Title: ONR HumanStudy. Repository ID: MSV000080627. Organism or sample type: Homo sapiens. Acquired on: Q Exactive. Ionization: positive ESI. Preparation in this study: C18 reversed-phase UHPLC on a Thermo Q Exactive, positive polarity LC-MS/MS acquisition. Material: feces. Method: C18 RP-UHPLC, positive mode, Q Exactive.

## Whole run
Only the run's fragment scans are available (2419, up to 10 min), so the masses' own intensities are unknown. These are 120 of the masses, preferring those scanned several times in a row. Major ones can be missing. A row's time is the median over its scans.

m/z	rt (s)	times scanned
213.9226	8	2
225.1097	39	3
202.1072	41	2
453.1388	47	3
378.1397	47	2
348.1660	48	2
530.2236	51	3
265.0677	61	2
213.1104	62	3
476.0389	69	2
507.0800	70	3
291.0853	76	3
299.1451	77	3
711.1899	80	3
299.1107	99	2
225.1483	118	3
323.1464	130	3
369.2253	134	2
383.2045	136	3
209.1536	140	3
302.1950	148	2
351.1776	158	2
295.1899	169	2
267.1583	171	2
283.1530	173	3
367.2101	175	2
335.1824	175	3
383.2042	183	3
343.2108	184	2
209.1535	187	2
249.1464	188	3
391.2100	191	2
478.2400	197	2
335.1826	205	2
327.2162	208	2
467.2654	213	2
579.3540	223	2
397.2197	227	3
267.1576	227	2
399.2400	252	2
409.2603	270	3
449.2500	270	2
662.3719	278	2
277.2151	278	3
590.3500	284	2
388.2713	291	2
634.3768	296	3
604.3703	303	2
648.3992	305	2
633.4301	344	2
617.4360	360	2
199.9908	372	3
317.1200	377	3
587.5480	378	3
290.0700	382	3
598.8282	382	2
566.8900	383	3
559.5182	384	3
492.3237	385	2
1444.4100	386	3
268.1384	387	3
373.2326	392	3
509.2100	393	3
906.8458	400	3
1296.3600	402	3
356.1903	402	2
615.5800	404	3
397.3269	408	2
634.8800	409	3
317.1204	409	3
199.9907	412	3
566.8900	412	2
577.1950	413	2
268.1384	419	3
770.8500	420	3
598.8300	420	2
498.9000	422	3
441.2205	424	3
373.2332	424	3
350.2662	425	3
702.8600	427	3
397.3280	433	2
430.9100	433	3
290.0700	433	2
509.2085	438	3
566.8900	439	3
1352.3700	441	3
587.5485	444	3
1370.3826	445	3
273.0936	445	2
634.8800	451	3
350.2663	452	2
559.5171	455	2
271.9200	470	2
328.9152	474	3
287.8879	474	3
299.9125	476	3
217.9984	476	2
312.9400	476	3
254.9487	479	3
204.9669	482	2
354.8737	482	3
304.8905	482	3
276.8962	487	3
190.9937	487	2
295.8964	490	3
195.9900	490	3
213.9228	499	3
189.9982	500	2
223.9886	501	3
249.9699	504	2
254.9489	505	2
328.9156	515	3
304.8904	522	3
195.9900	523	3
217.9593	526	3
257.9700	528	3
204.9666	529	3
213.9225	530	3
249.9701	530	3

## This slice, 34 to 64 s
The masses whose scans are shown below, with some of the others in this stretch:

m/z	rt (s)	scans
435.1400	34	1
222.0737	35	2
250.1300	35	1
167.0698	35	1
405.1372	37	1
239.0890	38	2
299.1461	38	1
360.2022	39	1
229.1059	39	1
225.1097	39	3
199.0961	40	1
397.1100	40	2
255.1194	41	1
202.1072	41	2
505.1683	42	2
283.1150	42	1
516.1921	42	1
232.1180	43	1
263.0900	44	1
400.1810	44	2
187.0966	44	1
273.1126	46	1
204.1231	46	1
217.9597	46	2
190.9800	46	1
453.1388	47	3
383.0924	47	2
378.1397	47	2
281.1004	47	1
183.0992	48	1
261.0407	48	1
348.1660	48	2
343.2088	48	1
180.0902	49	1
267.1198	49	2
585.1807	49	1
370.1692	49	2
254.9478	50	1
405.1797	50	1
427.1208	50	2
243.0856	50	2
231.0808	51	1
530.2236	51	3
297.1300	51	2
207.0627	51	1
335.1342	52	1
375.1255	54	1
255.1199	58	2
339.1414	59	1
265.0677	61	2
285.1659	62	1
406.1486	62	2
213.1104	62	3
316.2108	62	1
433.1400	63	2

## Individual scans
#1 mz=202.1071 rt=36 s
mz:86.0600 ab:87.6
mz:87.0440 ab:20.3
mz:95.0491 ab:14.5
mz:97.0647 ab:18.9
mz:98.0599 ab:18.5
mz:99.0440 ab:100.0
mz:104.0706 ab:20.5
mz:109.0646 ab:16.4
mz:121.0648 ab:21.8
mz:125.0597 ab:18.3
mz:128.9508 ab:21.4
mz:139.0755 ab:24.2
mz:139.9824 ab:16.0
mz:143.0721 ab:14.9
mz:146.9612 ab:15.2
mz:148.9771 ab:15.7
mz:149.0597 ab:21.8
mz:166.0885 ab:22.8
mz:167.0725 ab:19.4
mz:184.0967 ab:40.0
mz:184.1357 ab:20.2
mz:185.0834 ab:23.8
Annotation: Tentatively 4-(4-oxopentanoylamino)butanoic acid, CC(=O)CCC(=O)NCCCC(=O)O (C9H15NO4, [M+H]+).
Candidates for C9H15NO4 [M+H]+, with the chance of each: 4-(4-oxopentanoylamino)butanoic acid, CC(=O)CCC(=O)NCCCC(=O)O (0.59) | something else (0.41)
Assigned peaks: 86.0600 C4H8NO+ | 87.0440 C4H7O2+ | 95.0491 C6H7O+ | 97.0647 C6H9O+ | 98.0599 C5H8NO+ | 99.0440 C5H7O2+ | 104.0706 C4H10NO2+ loss of C5H6O2 | 109.0646 C7H9O+ loss of C2H7NO3 | 121.0648 C8H9O+ | 125.0597 C7H9O2+ loss of C2H7NO2 | 139.0755 C8H11O2+ loss of CH5NO2 | 149.0597 C9H9O2+ loss of 2 H2O + NH3 | 184.0967 C9H14NO3+ loss of H2O

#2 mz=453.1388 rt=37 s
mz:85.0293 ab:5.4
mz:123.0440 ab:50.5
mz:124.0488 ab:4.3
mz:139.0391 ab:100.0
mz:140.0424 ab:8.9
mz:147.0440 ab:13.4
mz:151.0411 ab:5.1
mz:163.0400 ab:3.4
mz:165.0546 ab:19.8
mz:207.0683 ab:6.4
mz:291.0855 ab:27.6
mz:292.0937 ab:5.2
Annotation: [M+H]+ of C21H24O11; a weak lead is Catechin 7-O-glucopyranoside, OCC1OC(Oc2cc(O)c3c(c2)OC(c2ccc(O)c(O)c2)C(O)C3)C(O)C(O)C1O or something close to it. Class: Flavonoids.
Assigned peaks: 85.0293 C4H5O2+ | 123.0440 C7H7O2+ | 139.0391 C7H7O3+ | 147.0440 C9H7O2+ | 165.0546 C9H9O3+ | 291.0855 C15H15O6+

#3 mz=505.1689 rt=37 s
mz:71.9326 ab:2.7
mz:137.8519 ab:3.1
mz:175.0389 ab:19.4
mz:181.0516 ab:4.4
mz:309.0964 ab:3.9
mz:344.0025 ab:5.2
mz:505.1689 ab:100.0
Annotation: Ion formula probably C23H30NaO11+. A better scan would help confirm this.
Candidates for C23H30O11 [M+Na]+, with the chance of each: COc1cc(C(CO)C(O)c2ccc(OC3OC(CO)C(O)C(O)C3O)c(OC)c2)ccc1O (0.11) | something else (0.89)
Assigned peaks: 175.0389 C10H7O3+ | 505.1689 C23H30NaO11+ (precursor)

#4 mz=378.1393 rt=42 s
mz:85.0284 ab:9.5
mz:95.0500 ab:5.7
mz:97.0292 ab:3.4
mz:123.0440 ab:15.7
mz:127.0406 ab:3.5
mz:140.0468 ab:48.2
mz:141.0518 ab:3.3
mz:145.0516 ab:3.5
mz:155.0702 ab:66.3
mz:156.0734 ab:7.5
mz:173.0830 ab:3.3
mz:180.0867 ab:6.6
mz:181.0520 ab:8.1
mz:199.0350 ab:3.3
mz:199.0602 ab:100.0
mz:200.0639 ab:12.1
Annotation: [M+NH4]+ of C15H20O10: Glucosyringic acid, COc1cc(C(=O)O)cc(OC)c1OC1OC(CO)C(O)C(O)C1O, or an isomer much like it. Class: Tannins.
Candidates for C15H20O10 [M+NH4]+, with the chance of each: Glucosyringic acid, COc1cc(C(=O)O)cc(OC)c1OC1OC(CO)C(O)C(O)C1O (0.40) | Benzoic acid + 1O, 2MeO, O-Hex, COc1cc(C(=O)OC2OC(CO)C(O)C(O)C2O)cc(OC)c1O (0.12) | something else (0.48)
Assigned peaks: 85.0284 C4H5O2+ | 95.0500 C6H7O+ | 123.0440 C7H7O2+ | 140.0468 C7H8O3+• | 155.0702 C8H11O3+ | 180.0867 C6H14NO5+ | 199.0602 C9H11O5+

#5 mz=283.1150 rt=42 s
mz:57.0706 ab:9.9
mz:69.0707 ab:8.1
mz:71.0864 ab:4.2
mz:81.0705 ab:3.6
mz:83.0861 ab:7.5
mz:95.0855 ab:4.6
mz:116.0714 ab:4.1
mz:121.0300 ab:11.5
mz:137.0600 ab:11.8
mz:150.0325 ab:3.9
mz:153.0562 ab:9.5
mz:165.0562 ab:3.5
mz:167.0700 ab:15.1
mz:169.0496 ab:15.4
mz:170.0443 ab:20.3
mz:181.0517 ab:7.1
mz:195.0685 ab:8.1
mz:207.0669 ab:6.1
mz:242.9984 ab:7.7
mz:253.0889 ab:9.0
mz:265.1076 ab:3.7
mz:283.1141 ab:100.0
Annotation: Small ions: 116.0714 C5H10NO2+, 95.0855 C7H11+, 83.0861 C6H11+, 81.0705 C6H9+, 71.0864 C5H11+, 69.0707 C5H9+, 57.0706 C4H9+.

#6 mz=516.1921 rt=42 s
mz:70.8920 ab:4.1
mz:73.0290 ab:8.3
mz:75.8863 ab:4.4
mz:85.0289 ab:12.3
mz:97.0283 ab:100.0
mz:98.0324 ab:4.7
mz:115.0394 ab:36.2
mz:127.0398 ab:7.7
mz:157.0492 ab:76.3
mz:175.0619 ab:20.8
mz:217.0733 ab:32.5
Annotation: The ion is C19H34NO15+.
Assigned peaks: 73.0290 C3H5O2+ | 85.0289 C4H5O2+ | 97.0283 C5H5O2+ | 115.0394 C5H7O3+ | 127.0398 C6H7O3+ | 157.0492 C7H9O4+ | 175.0619 C10H9NO2+• | 217.0733 C12H11NO3+•

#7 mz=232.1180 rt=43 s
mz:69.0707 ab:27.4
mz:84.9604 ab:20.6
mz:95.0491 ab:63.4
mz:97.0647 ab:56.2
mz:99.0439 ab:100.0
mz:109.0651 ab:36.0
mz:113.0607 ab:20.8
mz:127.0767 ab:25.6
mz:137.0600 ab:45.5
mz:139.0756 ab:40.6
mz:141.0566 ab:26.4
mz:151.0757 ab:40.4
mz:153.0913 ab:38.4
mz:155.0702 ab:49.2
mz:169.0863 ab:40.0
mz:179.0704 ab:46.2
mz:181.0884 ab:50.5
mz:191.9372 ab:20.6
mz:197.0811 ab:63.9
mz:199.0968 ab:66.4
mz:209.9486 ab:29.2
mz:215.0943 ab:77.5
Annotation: Ion formula probably C10H18NO5+.
Assigned peaks: 69.0707 C5H9+ | 95.0491 C6H7O+ | 97.0647 C6H9O+ | 99.0439 C5H7O2+ | 109.0651 C7H9O+ | 113.0607 C6H9O2+ | 137.0600 C8H9O2+ | 139.0756 C8H11O2+ loss of C2H7NO3 | 151.0757 C9H11O2+ | 153.0913 C9H13O2+ loss of CH5NO3 | 155.0702 C8H11O3+ loss of C2H7NO2 | 169.0863 C9H13O3+ loss of CH5NO2 | 179.0704 C10H11O3+ loss of 2 H2O + NH3 | 197.0811 C10H13O4+ loss of H2O + NH3

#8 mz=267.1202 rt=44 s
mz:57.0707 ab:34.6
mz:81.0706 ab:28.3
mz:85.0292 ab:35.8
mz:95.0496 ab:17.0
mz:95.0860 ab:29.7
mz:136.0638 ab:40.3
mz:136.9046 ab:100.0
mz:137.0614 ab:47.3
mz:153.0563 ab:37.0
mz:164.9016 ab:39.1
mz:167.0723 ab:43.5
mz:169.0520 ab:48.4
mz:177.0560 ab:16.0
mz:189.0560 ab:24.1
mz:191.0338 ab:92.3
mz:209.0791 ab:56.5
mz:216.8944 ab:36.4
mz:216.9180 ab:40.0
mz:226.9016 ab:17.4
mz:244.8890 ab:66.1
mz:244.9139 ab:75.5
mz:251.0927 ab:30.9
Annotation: Small ions: 95.0860 C7H11+, 95.0496 C6H7O+, 85.0292 C4H5O2+, 81.0706 C6H9+, 57.0707 C4H9+.

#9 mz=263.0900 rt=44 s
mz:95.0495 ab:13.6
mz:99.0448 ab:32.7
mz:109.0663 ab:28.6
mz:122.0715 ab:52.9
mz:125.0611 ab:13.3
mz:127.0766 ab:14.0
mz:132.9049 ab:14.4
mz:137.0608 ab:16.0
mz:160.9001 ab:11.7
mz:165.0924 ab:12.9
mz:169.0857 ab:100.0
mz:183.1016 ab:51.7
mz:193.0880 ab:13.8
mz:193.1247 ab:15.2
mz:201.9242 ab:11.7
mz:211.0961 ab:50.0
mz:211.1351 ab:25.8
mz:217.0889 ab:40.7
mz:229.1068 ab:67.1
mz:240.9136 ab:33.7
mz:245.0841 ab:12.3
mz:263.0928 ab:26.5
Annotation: Precursor loses C2H8NO4P to 122.0715. Small ions: 137.0608 C8H9O2+, 99.0448 C5H7O2+.

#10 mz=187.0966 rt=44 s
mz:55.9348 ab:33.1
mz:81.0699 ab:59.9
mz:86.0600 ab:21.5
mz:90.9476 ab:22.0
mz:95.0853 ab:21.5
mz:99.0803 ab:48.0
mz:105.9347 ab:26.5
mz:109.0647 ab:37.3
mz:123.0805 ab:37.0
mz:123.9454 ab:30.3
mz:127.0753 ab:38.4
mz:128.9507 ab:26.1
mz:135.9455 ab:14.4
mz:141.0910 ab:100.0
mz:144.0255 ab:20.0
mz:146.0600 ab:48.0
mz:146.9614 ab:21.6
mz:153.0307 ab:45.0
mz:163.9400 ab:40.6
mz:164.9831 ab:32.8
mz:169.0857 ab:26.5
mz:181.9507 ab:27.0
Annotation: Ion C9H15O4+, likely [M+H]+ of C9H14O4; structure open. Much of the strong signal is not assigned to this ion.

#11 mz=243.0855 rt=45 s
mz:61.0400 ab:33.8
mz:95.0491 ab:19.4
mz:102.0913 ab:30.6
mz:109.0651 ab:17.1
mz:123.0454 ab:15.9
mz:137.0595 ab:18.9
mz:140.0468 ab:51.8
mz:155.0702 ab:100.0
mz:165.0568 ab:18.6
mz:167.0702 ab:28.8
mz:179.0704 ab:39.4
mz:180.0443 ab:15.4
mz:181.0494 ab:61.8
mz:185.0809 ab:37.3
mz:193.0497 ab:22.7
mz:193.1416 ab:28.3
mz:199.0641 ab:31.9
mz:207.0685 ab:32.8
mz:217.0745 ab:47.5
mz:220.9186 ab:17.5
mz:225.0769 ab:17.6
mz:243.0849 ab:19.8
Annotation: The ion is C11H15O6+.

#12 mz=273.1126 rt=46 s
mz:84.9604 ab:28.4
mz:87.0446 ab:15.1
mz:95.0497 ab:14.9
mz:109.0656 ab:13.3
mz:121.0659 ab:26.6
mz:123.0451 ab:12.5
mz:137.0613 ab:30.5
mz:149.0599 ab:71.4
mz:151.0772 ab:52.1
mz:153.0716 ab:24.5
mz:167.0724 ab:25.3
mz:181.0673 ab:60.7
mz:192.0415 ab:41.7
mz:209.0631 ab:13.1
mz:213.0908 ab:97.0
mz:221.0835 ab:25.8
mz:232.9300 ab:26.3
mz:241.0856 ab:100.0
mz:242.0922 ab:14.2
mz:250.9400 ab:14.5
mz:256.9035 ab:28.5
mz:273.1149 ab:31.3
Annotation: Ion formula probably C16H17O4+. A better scan would help confirm this.
Assigned peaks: 87.0446 C4H7O2+ | 95.0497 C6H7O+ | 109.0656 C7H9O+ | 121.0659 C8H9O+ | 123.0451 C7H7O2+ | 149.0599 C9H9O2+ | 192.0415 C10H8O4+• | 213.0908 C14H13O2+ loss of C2H4O2 | 241.0856 C15H13O3+ loss of CH4O | 242.0922 C15H14O3+• | 273.1149 C16H17O4+ (precursor)

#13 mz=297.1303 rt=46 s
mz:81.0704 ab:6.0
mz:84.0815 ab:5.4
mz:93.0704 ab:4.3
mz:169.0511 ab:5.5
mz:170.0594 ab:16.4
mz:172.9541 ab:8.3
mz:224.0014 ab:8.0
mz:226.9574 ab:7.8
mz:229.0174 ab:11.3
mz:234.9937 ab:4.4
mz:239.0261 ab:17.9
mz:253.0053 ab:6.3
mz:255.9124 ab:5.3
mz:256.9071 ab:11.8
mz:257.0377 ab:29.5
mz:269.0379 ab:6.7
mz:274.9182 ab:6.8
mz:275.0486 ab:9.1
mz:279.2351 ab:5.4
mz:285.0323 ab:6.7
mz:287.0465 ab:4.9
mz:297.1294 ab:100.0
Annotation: The ion is C11H17N6O4+. A better scan would help confirm this.

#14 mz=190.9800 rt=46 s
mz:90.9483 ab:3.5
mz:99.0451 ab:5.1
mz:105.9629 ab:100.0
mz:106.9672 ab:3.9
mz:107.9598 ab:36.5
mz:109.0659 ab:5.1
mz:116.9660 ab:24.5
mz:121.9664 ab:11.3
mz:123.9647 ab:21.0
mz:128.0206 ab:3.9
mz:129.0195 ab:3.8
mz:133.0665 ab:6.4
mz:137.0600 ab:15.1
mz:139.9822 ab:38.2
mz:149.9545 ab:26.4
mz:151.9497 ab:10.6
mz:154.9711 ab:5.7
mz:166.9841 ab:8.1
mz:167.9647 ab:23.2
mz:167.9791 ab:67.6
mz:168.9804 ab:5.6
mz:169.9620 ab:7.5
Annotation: Reads as inorganic or metal-containing ion.

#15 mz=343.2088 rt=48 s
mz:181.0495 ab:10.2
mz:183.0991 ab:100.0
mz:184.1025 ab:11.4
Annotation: The ion is C16H32NaO6+.
Assigned peaks: 183.0991 C8H16NaO3+

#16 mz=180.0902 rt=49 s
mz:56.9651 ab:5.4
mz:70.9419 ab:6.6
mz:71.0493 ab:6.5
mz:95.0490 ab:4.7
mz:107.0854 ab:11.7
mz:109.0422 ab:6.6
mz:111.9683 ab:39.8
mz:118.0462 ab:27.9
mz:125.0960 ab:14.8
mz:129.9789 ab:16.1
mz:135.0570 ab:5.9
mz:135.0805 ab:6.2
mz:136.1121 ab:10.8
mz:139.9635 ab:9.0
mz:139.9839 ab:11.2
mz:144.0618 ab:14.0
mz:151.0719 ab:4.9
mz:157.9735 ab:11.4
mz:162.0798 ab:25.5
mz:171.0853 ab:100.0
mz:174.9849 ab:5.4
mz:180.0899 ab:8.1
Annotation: Precursor loses H2O to 162.0798. Small ions: 107.0854 C8H11+.

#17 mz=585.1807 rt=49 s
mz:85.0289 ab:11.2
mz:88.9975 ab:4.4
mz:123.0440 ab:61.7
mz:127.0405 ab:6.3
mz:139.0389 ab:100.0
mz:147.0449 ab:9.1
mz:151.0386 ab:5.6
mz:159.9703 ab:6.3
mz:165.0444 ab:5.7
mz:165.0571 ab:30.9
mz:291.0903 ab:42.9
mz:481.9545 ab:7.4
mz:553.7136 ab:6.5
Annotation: Ion C26H33O15+, likely [M+H]+ of C26H32O15; structure open. Class: Flavonoids.
Assigned peaks: 85.0289 C4H5O2+ | 123.0440 C7H7O2+ | 139.0389 C7H7O3+ | 147.0449 C9H7O2+ | 151.0386 C8H7O3+ | 291.0903 C8H19O11+

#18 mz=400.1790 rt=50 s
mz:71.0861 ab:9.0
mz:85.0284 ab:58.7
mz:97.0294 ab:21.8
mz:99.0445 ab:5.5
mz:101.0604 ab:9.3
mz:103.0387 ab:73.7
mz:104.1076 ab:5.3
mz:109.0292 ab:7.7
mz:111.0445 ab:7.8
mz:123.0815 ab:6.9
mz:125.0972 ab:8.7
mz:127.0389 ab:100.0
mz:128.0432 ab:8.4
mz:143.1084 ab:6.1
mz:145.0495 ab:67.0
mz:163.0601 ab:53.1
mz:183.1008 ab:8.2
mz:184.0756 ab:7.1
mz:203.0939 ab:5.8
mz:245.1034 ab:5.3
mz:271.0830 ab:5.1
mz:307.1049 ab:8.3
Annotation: Ion C15H30NO11+, likely [M+NH4]+ of C15H26O11; structure open.
Candidates for C15H26O11 [M+NH4]+, with the chance of each: C=CCOC1OC(CO)C(OC2OC(CO)C(O)C(O)C2O)C(O)C1O (0.06) | CC(CO)OC1OC(COC(=O)CC(C)(O)CC(=O)O)C(O)C(O)C1O (in silico) (0.05) | C=CCOC1OC(COC2OC(CO)C(O)C(O)C2O)C(O)C(O)C1O (0.05) | something else (0.84)
Assigned peaks: 71.0861 C5H11+ | 85.0284 C4H5O2+ | 97.0294 C5H5O2+ | 99.0445 C5H7O2+ | 101.0604 C5H9O2+ | 103.0387 C4H7O3+ | 109.0292 C6H5O2+ | 111.0445 C6H7O2+ | 127.0389 C6H7O3+ | 145.0495 C6H9O4+ | 163.0601 C6H11O5+ | 183.1008 C10H15O3+ | 184.0756 C12H10NO+ | 271.0830 C12H15O7+

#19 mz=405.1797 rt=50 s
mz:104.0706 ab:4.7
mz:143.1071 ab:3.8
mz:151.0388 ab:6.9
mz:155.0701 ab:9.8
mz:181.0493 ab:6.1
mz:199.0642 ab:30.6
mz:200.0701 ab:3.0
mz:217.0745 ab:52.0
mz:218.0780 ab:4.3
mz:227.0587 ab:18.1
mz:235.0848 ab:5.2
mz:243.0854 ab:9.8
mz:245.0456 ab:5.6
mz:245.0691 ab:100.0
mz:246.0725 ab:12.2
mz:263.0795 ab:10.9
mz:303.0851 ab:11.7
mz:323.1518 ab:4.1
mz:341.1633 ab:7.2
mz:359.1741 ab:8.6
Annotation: Formula candidates: C16H29N4O6S+ 0.10.

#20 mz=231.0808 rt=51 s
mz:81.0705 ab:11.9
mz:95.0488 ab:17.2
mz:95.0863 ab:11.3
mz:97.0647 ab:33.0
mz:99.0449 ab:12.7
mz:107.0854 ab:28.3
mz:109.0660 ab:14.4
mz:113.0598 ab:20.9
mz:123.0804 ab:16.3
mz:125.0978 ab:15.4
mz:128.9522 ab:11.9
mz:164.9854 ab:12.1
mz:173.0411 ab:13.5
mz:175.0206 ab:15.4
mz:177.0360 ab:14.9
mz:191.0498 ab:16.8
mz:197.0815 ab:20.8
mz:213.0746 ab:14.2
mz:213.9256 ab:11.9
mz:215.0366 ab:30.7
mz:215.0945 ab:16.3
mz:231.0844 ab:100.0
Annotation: Small ions: 107.0854 C8H11+, 99.0449 C5H7O2+, 95.0863 C7H11+, 81.0705 C6H9+.

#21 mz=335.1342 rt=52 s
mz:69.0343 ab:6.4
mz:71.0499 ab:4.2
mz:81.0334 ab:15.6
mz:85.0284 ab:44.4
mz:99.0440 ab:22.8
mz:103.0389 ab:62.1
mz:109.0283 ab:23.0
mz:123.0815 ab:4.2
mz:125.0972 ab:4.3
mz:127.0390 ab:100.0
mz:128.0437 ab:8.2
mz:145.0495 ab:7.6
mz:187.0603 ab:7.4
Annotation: Ion C14H23O9+, likely [M+H]+ of C14H22O9; structure open.
Assigned peaks: 69.0343 C4H5O+ | 71.0499 C4H7O+ | 81.0334 C5H5O+ | 85.0284 C4H5O2+ | 99.0440 C5H7O2+ | 103.0389 C4H7O3+ | 109.0283 C6H5O2+ | 127.0390 C6H7O3+ | 145.0495 C6H9O4+ | 187.0603 C8H11O5+

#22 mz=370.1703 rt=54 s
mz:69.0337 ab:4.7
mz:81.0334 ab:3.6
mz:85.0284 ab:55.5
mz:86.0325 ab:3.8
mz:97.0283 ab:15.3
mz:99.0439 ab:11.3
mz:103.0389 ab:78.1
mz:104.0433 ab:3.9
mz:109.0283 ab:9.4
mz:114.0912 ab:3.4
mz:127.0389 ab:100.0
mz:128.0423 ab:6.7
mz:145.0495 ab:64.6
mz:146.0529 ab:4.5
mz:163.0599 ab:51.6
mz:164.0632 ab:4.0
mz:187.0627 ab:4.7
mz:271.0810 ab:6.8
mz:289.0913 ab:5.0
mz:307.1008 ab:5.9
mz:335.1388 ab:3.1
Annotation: Ion C14H28NO10+, likely [M+NH4]+ of C14H24O10; structure open. Class: Saccharolipids.
Candidates for C14H24O10 [M+NH4]+, with the chance of each: CCOC1OC(COC(=O)CC(C)(O)CC(=O)O)C(O)C(O)C1O (0.23) | CCOC1OC(CO)C(OC(=O)CC(C)(O)CC(=O)O)C(O)C1O (0.07) | something else (0.70)
Assigned peaks: 69.0337 C4H5O+ | 85.0284 C4H5O2+ | 97.0283 C5H5O2+ | 99.0439 C5H7O2+ | 103.0389 C4H7O3+ | 109.0283 C6H5O2+ | 127.0389 C6H7O3+ | 145.0495 C6H9O4+ | 163.0599 C6H11O5+ | 271.0810 C12H15O7+ | 289.0913 C12H17O8+ | 307.1008 C12H19O9+

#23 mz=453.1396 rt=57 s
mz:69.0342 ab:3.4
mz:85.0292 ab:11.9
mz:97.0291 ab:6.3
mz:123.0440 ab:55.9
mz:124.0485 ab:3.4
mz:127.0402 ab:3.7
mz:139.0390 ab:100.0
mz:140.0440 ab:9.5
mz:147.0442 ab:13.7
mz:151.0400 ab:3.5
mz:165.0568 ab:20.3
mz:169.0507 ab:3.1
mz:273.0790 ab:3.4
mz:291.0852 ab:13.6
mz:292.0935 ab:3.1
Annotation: Ion C21H25O11+, likely [M+H]+ of C21H24O11; structure open. Class: Flavonoids.
Candidates for C21H24O11 [M+H]+, with the chance of each: Catechin 7-O-glucopyranoside, OCC1OC(Oc2cc(O)c3c(c2)OC(c2ccc(O)c(O)c2)C(O)C3)C(O)C(O)C1O (0.50) | Catechin-5-O-glucoside, OCC1OC(Oc2cc(O)cc3c2CC(O)C(c2ccc(O)c(O)c2)O3)C(O)C(O)C1O (0.17) | Catechin 4'-O-glucopyranoside, OCC1OC(Oc2ccc(C3Oc4cc(O)cc(O)c4CC3O)cc2O)C(O)C(O)C1O (0.07) | Catechin 3'-glucoside, OCC1OC(Oc2cc(C3Oc4cc(O)cc(O)c4CC3O)ccc2O)C(O)C(O)C1O (0.05) | something else (0.21)
Assigned peaks: 85.0292 C4H5O2+ | 97.0291 C5H5O2+ | 123.0440 C7H7O2+ | 139.0390 C7H7O3+ | 147.0442 C9H7O2+ | 291.0852 C15H15O6+

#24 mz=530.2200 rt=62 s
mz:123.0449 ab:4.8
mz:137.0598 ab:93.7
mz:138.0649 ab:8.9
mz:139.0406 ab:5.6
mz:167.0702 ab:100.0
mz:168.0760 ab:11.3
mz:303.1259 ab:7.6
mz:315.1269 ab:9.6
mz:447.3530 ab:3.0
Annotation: Ion C24H36NO12+, likely [M+NH4]+ of C24H32O12; structure open.
Assigned peaks: 123.0449 C7H7O2+ | 137.0598 C8H9O2+ | 167.0702 C9H11O3+ | 315.1269 C11H23O10+

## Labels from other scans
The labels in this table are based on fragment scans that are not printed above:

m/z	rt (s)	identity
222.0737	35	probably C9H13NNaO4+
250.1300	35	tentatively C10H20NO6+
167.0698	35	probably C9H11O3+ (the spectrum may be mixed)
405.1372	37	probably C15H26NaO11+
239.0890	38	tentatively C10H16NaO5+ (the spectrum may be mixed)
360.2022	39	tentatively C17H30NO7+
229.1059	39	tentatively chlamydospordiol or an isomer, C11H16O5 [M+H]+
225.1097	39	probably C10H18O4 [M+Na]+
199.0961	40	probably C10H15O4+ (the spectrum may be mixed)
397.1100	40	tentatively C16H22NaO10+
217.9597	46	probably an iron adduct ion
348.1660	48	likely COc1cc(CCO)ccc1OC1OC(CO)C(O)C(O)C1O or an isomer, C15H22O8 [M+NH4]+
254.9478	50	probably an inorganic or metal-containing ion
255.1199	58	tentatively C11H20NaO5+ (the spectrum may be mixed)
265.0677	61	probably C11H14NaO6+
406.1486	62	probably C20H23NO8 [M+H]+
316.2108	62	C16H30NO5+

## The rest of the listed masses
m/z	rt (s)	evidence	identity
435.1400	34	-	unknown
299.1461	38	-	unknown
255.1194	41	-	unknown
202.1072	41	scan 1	tentatively 4-(4-oxopentanoylamino)butanoic acid, C9H15NO4 [M+H]+
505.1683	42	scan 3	tentatively C23H30NaO11+
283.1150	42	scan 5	unknown
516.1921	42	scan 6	C19H34NO15+
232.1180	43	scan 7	tentatively C10H18NO5+
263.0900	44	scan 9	unknown
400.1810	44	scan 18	probably C15H26O11 [M+NH4]+
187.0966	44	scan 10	probably C9H14O4 [M+H]+ (the spectrum may be mixed)
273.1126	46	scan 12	tentatively C16H17O4+
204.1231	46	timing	probably [M+NH4]+ of the molecule that gives 187.0966 (C9H14O4)
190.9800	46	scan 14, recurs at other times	probably an inorganic or metal-containing ion (perhaps background, or a peak's tail)
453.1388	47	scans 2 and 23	tentatively Catechin 7-O-glucopyranoside or an isomer, C21H24O11 [M+H]+
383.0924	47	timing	probably [M+Na]+ of the molecule that gives 378.1397 (Glucosyringic acid or an isomer)
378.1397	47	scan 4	Glucosyringic acid or an isomer, C15H20O10 [M+NH4]+
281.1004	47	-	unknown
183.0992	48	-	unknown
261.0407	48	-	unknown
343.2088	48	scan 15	C16H32NaO6+
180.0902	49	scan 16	unknown
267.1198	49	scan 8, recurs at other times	unknown (perhaps background, or a peak's tail)
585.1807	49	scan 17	probably C26H32O15 [M+H]+
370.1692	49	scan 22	probably C14H24O10 [M+NH4]+
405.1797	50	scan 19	unknown
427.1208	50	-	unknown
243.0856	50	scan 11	probably C11H15O6+
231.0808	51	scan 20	unknown
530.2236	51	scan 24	probably C24H32O12 [M+NH4]+
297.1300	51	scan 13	probably C11H17N6O4+
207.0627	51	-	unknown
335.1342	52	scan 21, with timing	probably [M+H-H2O]+ of the molecule that gives 370.1692 (C14H24O10)
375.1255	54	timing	probably [M+Na]+ of the molecule that gives 370.1692 (C14H24O10)
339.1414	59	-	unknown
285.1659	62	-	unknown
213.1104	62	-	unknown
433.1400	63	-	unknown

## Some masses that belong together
- At 44 s, 2 masses probably come from one molecule, C9H14O4: 187.0966 [M+H]+ and 204.1231 [M+NH4]+.
- At 47 s, 2 masses probably come from one molecule, Glucosyringic acid or an isomer (C15H20O10): 378.1397 [M+NH4]+ and 383.0924 [M+Na]+.
- At 49 s, 3 masses probably come from one molecule, C14H24O10: 370.1692 [M+NH4]+, 375.1255 [M+Na]+ and 335.1342 [M+H-H2O]+.